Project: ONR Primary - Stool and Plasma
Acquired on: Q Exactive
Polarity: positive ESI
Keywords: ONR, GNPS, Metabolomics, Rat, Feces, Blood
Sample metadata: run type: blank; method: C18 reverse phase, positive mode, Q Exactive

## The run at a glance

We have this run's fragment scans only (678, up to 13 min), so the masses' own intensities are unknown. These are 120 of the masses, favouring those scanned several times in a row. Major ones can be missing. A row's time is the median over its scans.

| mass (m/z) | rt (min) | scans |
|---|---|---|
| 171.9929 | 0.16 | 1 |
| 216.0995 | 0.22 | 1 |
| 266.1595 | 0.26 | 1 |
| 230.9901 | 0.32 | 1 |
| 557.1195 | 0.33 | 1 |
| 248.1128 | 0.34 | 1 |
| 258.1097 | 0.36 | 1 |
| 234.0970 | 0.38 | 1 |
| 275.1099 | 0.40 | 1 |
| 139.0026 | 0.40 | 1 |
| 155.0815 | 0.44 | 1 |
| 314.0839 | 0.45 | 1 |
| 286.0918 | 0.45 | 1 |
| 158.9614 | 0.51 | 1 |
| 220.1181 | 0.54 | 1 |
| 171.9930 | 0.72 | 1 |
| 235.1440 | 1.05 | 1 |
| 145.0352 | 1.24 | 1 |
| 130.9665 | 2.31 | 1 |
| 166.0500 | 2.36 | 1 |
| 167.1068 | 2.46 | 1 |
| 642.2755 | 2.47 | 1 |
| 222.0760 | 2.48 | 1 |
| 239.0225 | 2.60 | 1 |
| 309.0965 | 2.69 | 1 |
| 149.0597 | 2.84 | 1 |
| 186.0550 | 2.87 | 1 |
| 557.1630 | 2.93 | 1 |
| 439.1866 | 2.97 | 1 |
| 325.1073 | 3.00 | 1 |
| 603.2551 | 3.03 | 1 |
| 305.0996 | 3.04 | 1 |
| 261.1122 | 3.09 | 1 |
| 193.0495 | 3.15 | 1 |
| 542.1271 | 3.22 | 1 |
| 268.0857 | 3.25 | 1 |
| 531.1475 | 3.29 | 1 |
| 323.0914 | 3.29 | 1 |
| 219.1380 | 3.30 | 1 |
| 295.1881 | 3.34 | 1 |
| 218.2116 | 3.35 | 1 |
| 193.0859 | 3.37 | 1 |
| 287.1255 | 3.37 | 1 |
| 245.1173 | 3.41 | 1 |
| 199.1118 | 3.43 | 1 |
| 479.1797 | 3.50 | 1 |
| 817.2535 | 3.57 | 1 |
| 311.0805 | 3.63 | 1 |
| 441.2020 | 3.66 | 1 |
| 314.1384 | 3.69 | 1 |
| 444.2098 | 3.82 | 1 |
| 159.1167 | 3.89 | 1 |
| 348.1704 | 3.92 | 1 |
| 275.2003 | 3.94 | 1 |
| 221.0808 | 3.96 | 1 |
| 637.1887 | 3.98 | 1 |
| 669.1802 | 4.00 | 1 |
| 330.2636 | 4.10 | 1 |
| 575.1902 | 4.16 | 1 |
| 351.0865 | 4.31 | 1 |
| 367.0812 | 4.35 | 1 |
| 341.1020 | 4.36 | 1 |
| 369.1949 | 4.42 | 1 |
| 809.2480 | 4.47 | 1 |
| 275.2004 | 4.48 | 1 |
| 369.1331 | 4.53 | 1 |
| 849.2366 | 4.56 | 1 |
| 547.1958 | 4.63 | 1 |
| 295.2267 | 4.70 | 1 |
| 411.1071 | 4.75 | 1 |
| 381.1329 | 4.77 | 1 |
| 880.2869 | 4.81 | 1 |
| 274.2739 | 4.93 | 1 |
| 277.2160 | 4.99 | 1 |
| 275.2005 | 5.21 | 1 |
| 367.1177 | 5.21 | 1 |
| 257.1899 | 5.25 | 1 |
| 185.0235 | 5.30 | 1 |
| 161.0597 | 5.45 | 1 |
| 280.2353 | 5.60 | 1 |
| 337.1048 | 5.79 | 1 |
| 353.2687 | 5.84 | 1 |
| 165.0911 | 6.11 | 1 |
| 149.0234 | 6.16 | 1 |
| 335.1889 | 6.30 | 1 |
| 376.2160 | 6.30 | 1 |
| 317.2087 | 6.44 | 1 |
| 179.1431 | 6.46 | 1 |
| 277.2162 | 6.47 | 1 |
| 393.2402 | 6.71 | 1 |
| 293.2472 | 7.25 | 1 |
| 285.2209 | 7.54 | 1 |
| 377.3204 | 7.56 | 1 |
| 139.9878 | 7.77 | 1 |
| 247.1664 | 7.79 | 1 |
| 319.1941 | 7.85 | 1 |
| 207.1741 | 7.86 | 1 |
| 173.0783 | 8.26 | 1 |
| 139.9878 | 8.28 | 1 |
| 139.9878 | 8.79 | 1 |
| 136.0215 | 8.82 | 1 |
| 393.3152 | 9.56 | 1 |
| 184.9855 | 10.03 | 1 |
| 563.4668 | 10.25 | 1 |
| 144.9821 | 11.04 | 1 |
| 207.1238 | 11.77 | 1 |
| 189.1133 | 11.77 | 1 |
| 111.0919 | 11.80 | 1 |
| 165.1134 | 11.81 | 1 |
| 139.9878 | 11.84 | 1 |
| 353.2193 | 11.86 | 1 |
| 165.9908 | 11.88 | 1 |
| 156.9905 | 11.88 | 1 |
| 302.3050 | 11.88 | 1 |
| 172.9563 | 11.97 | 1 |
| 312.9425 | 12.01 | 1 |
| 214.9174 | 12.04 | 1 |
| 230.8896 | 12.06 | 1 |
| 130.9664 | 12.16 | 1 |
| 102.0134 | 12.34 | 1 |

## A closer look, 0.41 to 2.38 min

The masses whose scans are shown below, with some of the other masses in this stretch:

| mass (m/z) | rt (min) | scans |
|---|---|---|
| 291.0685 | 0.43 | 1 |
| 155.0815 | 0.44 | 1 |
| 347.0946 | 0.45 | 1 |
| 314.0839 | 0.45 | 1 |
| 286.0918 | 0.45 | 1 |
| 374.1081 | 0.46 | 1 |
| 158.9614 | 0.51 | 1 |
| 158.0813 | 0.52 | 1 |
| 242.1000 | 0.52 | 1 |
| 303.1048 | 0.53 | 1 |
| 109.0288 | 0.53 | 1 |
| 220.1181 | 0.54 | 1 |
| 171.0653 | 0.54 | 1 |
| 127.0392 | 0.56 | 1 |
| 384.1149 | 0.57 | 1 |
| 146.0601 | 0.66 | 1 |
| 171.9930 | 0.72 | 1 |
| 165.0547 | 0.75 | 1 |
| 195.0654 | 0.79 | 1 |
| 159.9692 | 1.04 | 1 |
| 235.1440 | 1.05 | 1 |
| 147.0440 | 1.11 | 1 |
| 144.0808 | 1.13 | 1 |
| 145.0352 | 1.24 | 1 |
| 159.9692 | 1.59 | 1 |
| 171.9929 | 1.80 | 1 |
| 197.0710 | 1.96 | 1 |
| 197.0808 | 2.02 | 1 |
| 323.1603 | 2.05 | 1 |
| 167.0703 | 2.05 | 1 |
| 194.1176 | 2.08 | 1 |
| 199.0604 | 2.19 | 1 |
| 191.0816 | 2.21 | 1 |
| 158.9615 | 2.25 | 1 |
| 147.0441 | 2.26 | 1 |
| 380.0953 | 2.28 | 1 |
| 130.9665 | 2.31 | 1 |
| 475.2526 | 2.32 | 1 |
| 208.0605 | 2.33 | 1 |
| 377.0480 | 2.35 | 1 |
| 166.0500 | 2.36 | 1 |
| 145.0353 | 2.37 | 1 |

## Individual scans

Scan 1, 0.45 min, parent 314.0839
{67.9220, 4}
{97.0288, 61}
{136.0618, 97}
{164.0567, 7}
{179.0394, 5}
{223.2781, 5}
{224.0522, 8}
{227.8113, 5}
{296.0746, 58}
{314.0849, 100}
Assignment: Tentative composition C11H17NNaO8+. Confidence 0.53.
Fragment ions:
  m/z 97.0288 C5H5O2+
  m/z 296.0746 C11H15NNaO7+ (H2O lost)
  m/z 314.0849 C11H17NNaO8+ precursor

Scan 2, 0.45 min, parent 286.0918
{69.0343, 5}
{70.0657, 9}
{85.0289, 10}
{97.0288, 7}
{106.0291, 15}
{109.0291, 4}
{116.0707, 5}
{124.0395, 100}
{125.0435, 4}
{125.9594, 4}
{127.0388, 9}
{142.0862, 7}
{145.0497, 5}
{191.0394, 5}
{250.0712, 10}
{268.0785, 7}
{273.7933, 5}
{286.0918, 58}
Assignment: Composition C12H16NO7+; not identified further. Confidence 1.00.
Fragment ions:
  m/z 69.0343 C4H5O+
  m/z 70.0657 C4H8N+
  m/z 85.0289 C4H5O2+
  m/z 97.0288 C5H5O2+
  m/z 106.0291 C6H4NO+
  m/z 109.0291 C6H5O2+
  m/z 116.0707 C5H10NO2+
  m/z 124.0395 C6H6NO2+
  m/z 127.0388 C6H7O3+
  m/z 142.0862 C7H12NO2+
  m/z 145.0497 C6H9O4+
  m/z 250.0712 C12H12NO5+ (2 H2O lost)
  m/z 286.0918 C12H16NO7+ precursor
Ranked candidates:
  25% Buchananine, O=C(OCC1OC(O)C(O)C(O)C1O)c1cccnc1 as [M+H]+
  6% O=CC(O)C(O)C(O)C(O)COC(=O)c1ccncc1 as [M+H]+
  5% O=CC(O)C(O)C(O)C(O)COC(=O)c1cccnc1 as [M+H]+
  3% N-Glucosylnicotinate, O=C(O)c1ccc[n+](C2OC(CO)C(O)C(O)C2O)c1 as [M]+
  61% other

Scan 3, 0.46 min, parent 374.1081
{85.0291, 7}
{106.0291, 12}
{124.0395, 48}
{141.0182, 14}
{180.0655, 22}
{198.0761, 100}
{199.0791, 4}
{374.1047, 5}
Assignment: Composition C15H20NO10+; not identified further. Confidence 1.00.
Fragment ions:
  m/z 85.0291 C4H5O2+
  m/z 106.0291 C6H4NO+
  m/z 124.0395 C6H6NO2+
  m/z 141.0182 C6H5O4+
  m/z 180.0655 C9H10NO3+
  m/z 198.0761 C9H12NO4+
  m/z 374.1047 C15H20NO10+ precursor

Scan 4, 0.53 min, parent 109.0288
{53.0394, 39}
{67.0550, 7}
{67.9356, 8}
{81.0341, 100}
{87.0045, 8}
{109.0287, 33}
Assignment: Composition C6H5O2+; not identified further. Confidence 1.00.
Fragment ions:
  m/z 53.0394 C4H5+ (C2O2 lost)
  m/z 81.0341 C5H5O+ (CO lost)
  m/z 109.0287 C6H5O2+ precursor
Ranked candidates:
  27% 1,4-benzoquinone, O=C1C=CC(=O)C=C1 as [M+H]+
  10% 5-Hydroxymethyl-2-furancarboxaldehyde, O=Cc1ccc(CO)o1 as [M+H-H2O]+
  6% 1,2-Benzoquinone, O=C1C=CC=CC1=O as [M+H]+
  57% other

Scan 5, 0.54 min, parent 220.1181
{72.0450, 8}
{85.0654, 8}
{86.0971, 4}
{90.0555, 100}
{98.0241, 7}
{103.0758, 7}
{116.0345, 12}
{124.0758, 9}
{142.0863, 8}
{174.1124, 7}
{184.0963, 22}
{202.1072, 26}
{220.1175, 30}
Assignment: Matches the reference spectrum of pantothenic acid. Formula C9H17NO5, ion [M+H]+, structure CC(C)(CO)C(O)C(=O)NCCC(=O)O. Stereochemistry is not determined.
Fragment ions:
  m/z 72.0450 C3H6NO+
  m/z 85.0654 C5H9O+
  m/z 86.0971 C5H12N+
  m/z 90.0555 C3H8NO2+
  m/z 98.0241 C4H4NO2+
  m/z 103.0758 C5H11O2+ (piece *C(O)C(C)(C)CO)
  m/z 116.0345 C4H6NO3+ (piece *C(=O)NCCC(=O)O)
  m/z 124.0758 C7H10NO+
  m/z 142.0863 C7H12NO2+ (C2H6O3 lost)
  m/z 174.1124 C8H16NO3+ (CH2O2 lost)
  m/z 184.0963 C9H14NO3+ (2 H2O lost)
  m/z 202.1072 C9H16NO4+ (H2O lost)
  m/z 220.1175 C9H18NO5+ precursor

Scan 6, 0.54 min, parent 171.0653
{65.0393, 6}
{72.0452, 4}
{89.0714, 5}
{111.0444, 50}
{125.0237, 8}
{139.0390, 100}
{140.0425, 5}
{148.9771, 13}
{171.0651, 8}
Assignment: Likely formula C8H10O4 ([M+H]+, ion C8H11O4+). Confidence 0.98.
Fragment ions:
  m/z 65.0393 C5H5+
  m/z 111.0444 C6H7O2+ (C2H4O2 lost)
  m/z 125.0237 C6H5O3+ (C2H6O lost)
  m/z 139.0390 C7H7O3+ (CH4O lost)
  m/z 171.0651 C8H11O4+ precursor

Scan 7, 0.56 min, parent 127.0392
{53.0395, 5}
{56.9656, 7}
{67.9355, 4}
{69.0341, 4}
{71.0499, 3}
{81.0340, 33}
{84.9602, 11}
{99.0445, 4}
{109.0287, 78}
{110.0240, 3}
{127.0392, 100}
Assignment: Composition C6H7O3+; not identified further. Confidence 1.00.
Fragment ions:
  m/z 53.0395 C4H5+ (C2H2O3 lost)
  m/z 69.0341 C4H5O+ (C2H2O2 lost)
  m/z 71.0499 C4H7O+ (C2O2 lost)
  m/z 81.0340 C5H5O+ (CH2O2 lost)
  m/z 99.0445 C5H7O2+ (CO lost)
  m/z 109.0287 C6H5O2+ (H2O lost)
  m/z 127.0392 C6H7O3+ precursor

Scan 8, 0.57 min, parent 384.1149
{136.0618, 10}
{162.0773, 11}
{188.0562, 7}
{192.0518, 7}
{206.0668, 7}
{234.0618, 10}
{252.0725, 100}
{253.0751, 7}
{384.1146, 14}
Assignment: C14H17N5O8, seen as [M+H]+. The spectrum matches S-N6-succinyladenosine, c12ncn(C3OC(CO)C(O)C3O)c1ncnc2NC(CC(=O)O)C(=O)O (MSI level 2).
Fragment ions:
  m/z 136.0618 C5H6N5+ protonated adenine
  m/z 192.0518 C7H6N5O2+
  m/z 252.0725 C9H10N5O4+ (piece *n1cnc2c(NC(CC(=O)O)C(=O)O)ncnc21)
  m/z 384.1146 C14H18N5O8+ precursor

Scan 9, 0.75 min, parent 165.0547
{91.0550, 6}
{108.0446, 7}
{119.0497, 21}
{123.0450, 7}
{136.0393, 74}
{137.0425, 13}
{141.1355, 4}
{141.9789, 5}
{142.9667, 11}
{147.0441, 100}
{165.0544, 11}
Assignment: Composition C9H9O3+; not identified further. Confidence 1.00.
Fragment ions:
  m/z 91.0550 C7H7+ (C2H2O3 lost)
  m/z 119.0497 C8H7O+ (CH2O2 lost)
  m/z 123.0450 C7H7O2+ (C2H2O lost)
  m/z 147.0441 C9H7O2+ (H2O lost)
  m/z 165.0544 C9H9O3+ precursor

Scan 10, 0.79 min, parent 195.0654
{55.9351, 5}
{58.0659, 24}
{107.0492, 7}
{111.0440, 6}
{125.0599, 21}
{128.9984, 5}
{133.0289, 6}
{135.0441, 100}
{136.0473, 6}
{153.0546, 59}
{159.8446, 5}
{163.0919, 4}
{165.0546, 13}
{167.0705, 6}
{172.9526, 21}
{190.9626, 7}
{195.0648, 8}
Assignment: Likely formula C10H10O4 ([M+H]+, ion C10H11O4+). Confidence 0.92.
Fragment ions:
  m/z 107.0492 C7H7O+ (C3H4O3 lost)
  m/z 111.0440 C6H7O2+ (C4H4O2 lost)
  m/z 125.0599 C7H9O2+ (C3H2O2 lost)
  m/z 133.0289 C8H5O2+ (C2H6O2 lost)
  m/z 135.0441 C8H7O2+ (C2H4O2 lost)
  m/z 153.0546 C8H9O3+ (C2H2O lost)
  m/z 165.0546 C9H9O3+ (CH2O lost)
  m/z 167.0705 C9H11O3+ (CO lost)
  m/z 195.0648 C10H11O4+ precursor

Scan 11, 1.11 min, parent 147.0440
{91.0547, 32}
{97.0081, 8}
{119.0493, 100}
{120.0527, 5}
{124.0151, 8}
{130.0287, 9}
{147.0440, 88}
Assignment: Composition C9H7O2+; not identified further. May be an in-source fragment. Confidence 1.00.
Fragment ions:
  m/z 91.0547 C7H7+ (C2O2 lost)
  m/z 119.0493 C8H7O+ (CO lost)
  m/z 147.0440 C9H7O2+ precursor

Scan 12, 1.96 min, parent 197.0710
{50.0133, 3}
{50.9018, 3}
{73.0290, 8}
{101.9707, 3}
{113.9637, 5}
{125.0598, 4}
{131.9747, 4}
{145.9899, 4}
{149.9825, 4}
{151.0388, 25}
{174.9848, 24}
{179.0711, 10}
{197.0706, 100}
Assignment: By mass alone: 73.0290 C3H5O2+.

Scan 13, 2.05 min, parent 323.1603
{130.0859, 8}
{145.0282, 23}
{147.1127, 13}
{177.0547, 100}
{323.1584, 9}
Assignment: Likely formula C16H22N2O5 ([M+H]+, ion C16H23N2O5+). Confidence 0.99.
Fragment ions:
  m/z 130.0859 C6H12NO2+
  m/z 145.0282 C9H5O2+
  m/z 147.1127 C6H15N2O2+
  m/z 177.0547 C10H9O3+
  m/z 323.1584 C16H23N2O5+ precursor
Ranked candidates for C16H22N2O5 [M+H]+:
  12% Feruloyl lysine, COc1cc(C=CC(=O)NCCCCC(N)C(=O)O)ccc1O (in silico)
  3% COc1cc(C=CC(=O)NC(CCCCN)C(=O)O)ccc1O (in silico)
  85% other

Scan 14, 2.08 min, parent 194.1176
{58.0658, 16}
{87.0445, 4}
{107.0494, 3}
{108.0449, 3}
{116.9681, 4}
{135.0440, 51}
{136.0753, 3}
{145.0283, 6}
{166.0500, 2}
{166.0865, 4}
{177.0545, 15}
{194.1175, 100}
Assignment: Composition C11H16NO2+; not identified further. Confidence 0.99.
Fragment ions:
  m/z 58.0658 C3H8N+
  m/z 87.0445 C4H7O2+
  m/z 107.0494 C7H7O+ (C4H9NO lost)
  m/z 108.0449 C6H6NO+ (C5H10O lost)
  m/z 135.0440 C8H7O2+ (C3H9N lost)
  m/z 136.0753 C8H10NO+ (C3H6O lost)
  m/z 166.0865 C9H12NO2+ (C2H4 lost)
  m/z 194.1175 C11H16NO2+ precursor
Ranked candidates:
  18% (3-carboxyphenyl)methyl-trimethylazanium, C[N+](C)(C)Cc1cccc(C(=O)O)c1 as [M]+
  18% (4-carboxyphenyl)methyl-trimethylazanium, C[N+](C)(C)Cc1ccc(C(=O)O)cc1 as [M]+
  5% 1,3-Benzodioxolylbutanamine, CCC(N)Cc1ccc2c(c1)OCO2 as [M+H]+
  59% other

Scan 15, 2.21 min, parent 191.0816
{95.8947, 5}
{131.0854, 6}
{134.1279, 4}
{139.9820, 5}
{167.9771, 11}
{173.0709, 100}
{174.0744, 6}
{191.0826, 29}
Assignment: Likely formula C10H10N2O2 ([M+H]+, ion C10H11N2O2+). Confidence 0.92.
Fragment ions:
  m/z 173.0709 C10H9N2O+ (H2O lost)
  m/z 191.0826 C10H11N2O2+ precursor
Ranked candidates for C10H10N2O2 [M+H]+:
  24% Procodazole, O=C(O)CCc1nc2ccccc2[nH]1
  3% 2-[(1S)-1-hydroxyethyl]-1H-quinazolin-4-one, CC(O)c1nc(O)c2ccccc2n1
  73% other

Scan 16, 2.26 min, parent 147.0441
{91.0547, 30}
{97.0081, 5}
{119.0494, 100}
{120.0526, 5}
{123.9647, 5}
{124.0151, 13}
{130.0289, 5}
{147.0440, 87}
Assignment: Composition C9H7O2+; not identified further. Confidence 1.00.
Fragment ions:
  m/z 91.0547 C7H7+ (C2O2 lost)
  m/z 119.0494 C8H7O+ (CO lost)
  m/z 147.0440 C9H7O2+ precursor

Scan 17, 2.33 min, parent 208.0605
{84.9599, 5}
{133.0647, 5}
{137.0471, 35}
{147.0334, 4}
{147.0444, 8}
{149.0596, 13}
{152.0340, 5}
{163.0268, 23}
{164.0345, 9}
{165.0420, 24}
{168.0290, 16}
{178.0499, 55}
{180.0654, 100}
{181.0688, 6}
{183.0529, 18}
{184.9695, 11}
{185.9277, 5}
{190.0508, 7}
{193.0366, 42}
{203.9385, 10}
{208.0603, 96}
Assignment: Likely formula C10H9NO4 ([M+H]+, ion C10H10NO4+). Confidence 0.87.
Fragment ions:
  m/z 133.0647 C9H9O+ (CHNO3 lost)
  m/z 137.0471 C7H7NO2+•
  m/z 147.0444 C9H7O2+ (CH3NO2 lost)
  m/z 149.0596 C9H9O2+ (CHNO2 lost)
  m/z 152.0340 C7H6NO3+ (C3H4O lost)
  m/z 163.0268 C8H5NO3+•
  m/z 164.0345 C8H6NO3+ (C2H4O lost)
  m/z 165.0420 C8H7NO3+•
  m/z 168.0290 C7H6NO4+ (C3H4 lost)
  m/z 178.0499 C9H8NO3+ (CH2O lost)
  m/z 180.0654 C9H10NO3+ (CO lost)
  m/z 183.0529 C8H9NO4+•
  m/z 190.0508 C10H8NO3+ (H2O lost)
  m/z 193.0366 C9H7NO4+•
  m/z 208.0603 C10H10NO4+ precursor
Ranked candidates for C10H9NO4 [M+H]+:
  11% 4,5-dimethoxy-1H-indole-2,3-dione, COc1ccc2c(c1OC)C(=O)C(=O)N2
  9% 4,7-dimethoxy-1H-indole-2,3-dione, COc1ccc(OC)c2c1NC(=O)C2=O
  5% 4,6-dimethoxy-1H-indole-2,3-dione, COc1cc2c(c(OC)c1)C(=O)C(=O)N2
  75% other

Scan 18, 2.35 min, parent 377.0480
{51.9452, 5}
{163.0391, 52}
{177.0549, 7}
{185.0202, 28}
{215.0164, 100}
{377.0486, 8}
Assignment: Likely formula C15H14O10 ([M+Na]+, ion C15H14NaO10+). Confidence 1.00.
Fragment ions:
  m/z 163.0391 C9H7O3+
  m/z 177.0549 C10H9O3+
  m/z 185.0202 C9H6NaO3+
  m/z 215.0164 C6H8NaO7+
  m/z 377.0486 C15H14NaO10+ precursor
Ranked candidates for C15H14O10 [M+Na]+:
  13% 2-caffeoylisocitric acid, O=C(O)CC(C(=O)O)C(OC(=O)C=Cc1ccc(O)c(O)c1)C(=O)O
  7% O=C(C=Cc1ccc(O)c(O)c1)OC1C(O)C(=O)OC1C(O)C(=O)O
  80% other

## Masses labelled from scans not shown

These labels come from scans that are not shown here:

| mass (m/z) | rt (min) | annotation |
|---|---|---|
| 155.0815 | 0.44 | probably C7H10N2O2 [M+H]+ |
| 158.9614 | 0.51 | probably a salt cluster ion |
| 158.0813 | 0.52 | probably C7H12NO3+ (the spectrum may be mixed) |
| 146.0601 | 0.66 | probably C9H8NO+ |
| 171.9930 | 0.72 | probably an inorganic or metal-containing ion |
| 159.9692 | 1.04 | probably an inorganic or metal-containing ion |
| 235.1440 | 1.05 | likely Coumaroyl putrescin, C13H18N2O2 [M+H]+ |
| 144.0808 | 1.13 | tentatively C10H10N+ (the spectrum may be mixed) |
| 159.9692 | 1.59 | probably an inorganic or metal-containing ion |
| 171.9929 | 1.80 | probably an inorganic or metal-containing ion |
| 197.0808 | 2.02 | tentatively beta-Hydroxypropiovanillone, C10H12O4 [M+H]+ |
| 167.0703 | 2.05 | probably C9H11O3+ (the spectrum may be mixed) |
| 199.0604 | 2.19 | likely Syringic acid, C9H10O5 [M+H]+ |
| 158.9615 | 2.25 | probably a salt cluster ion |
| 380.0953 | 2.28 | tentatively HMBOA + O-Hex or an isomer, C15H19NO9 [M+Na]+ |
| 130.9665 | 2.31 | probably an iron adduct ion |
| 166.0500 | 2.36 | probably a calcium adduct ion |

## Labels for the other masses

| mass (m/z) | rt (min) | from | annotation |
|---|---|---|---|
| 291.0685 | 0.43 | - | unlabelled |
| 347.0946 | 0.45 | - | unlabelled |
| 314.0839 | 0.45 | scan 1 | tentatively C11H17NNaO8+ |
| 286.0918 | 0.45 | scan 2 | C12H16NO7+ |
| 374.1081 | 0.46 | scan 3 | C15H20NO10+ |
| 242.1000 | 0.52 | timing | probably [M+Na]+ of the molecule that gives 220.1181 (putatively pantothenic acid) |
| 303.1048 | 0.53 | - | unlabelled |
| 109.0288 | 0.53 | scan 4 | C6H5O2+ |
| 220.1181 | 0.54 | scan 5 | putatively pantothenic acid, C9H17NO5 [M+H]+ |
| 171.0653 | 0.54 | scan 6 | probably C8H10O4 [M+H]+ |
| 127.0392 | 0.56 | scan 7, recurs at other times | C6H7O3+ (perhaps background, or a peak's tail) |
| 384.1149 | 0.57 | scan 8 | putatively S-N6-succinyladenosine, C14H17N5O8 [M+H]+ |
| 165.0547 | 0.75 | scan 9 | C9H9O3+ |
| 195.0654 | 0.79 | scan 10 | probably C10H10O4 [M+H]+ |
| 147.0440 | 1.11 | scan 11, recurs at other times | C9H7O2+ (perhaps background, or a peak's tail) |
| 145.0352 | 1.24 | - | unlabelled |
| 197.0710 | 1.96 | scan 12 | unlabelled |
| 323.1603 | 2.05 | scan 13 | probably C16H22N2O5 [M+H]+ |
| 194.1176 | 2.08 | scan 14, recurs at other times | C11H16NO2+ (perhaps background, or a peak's tail) |
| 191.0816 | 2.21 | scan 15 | probably C10H10N2O2 [M+H]+ |
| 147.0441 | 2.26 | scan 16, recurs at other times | C9H7O2+ (perhaps background, or a peak's tail) |
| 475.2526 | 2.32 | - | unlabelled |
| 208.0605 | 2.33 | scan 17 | probably C10H9NO4 [M+H]+ |
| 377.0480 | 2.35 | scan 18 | probably C15H14O10 [M+Na]+ |
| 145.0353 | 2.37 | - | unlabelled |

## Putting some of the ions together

- At 0.54 min, 2 masses probably come from one molecule, putatively pantothenic acid (C9H17NO5): 220.1181 [M+H]+ and 242.1000 [M+Na]+.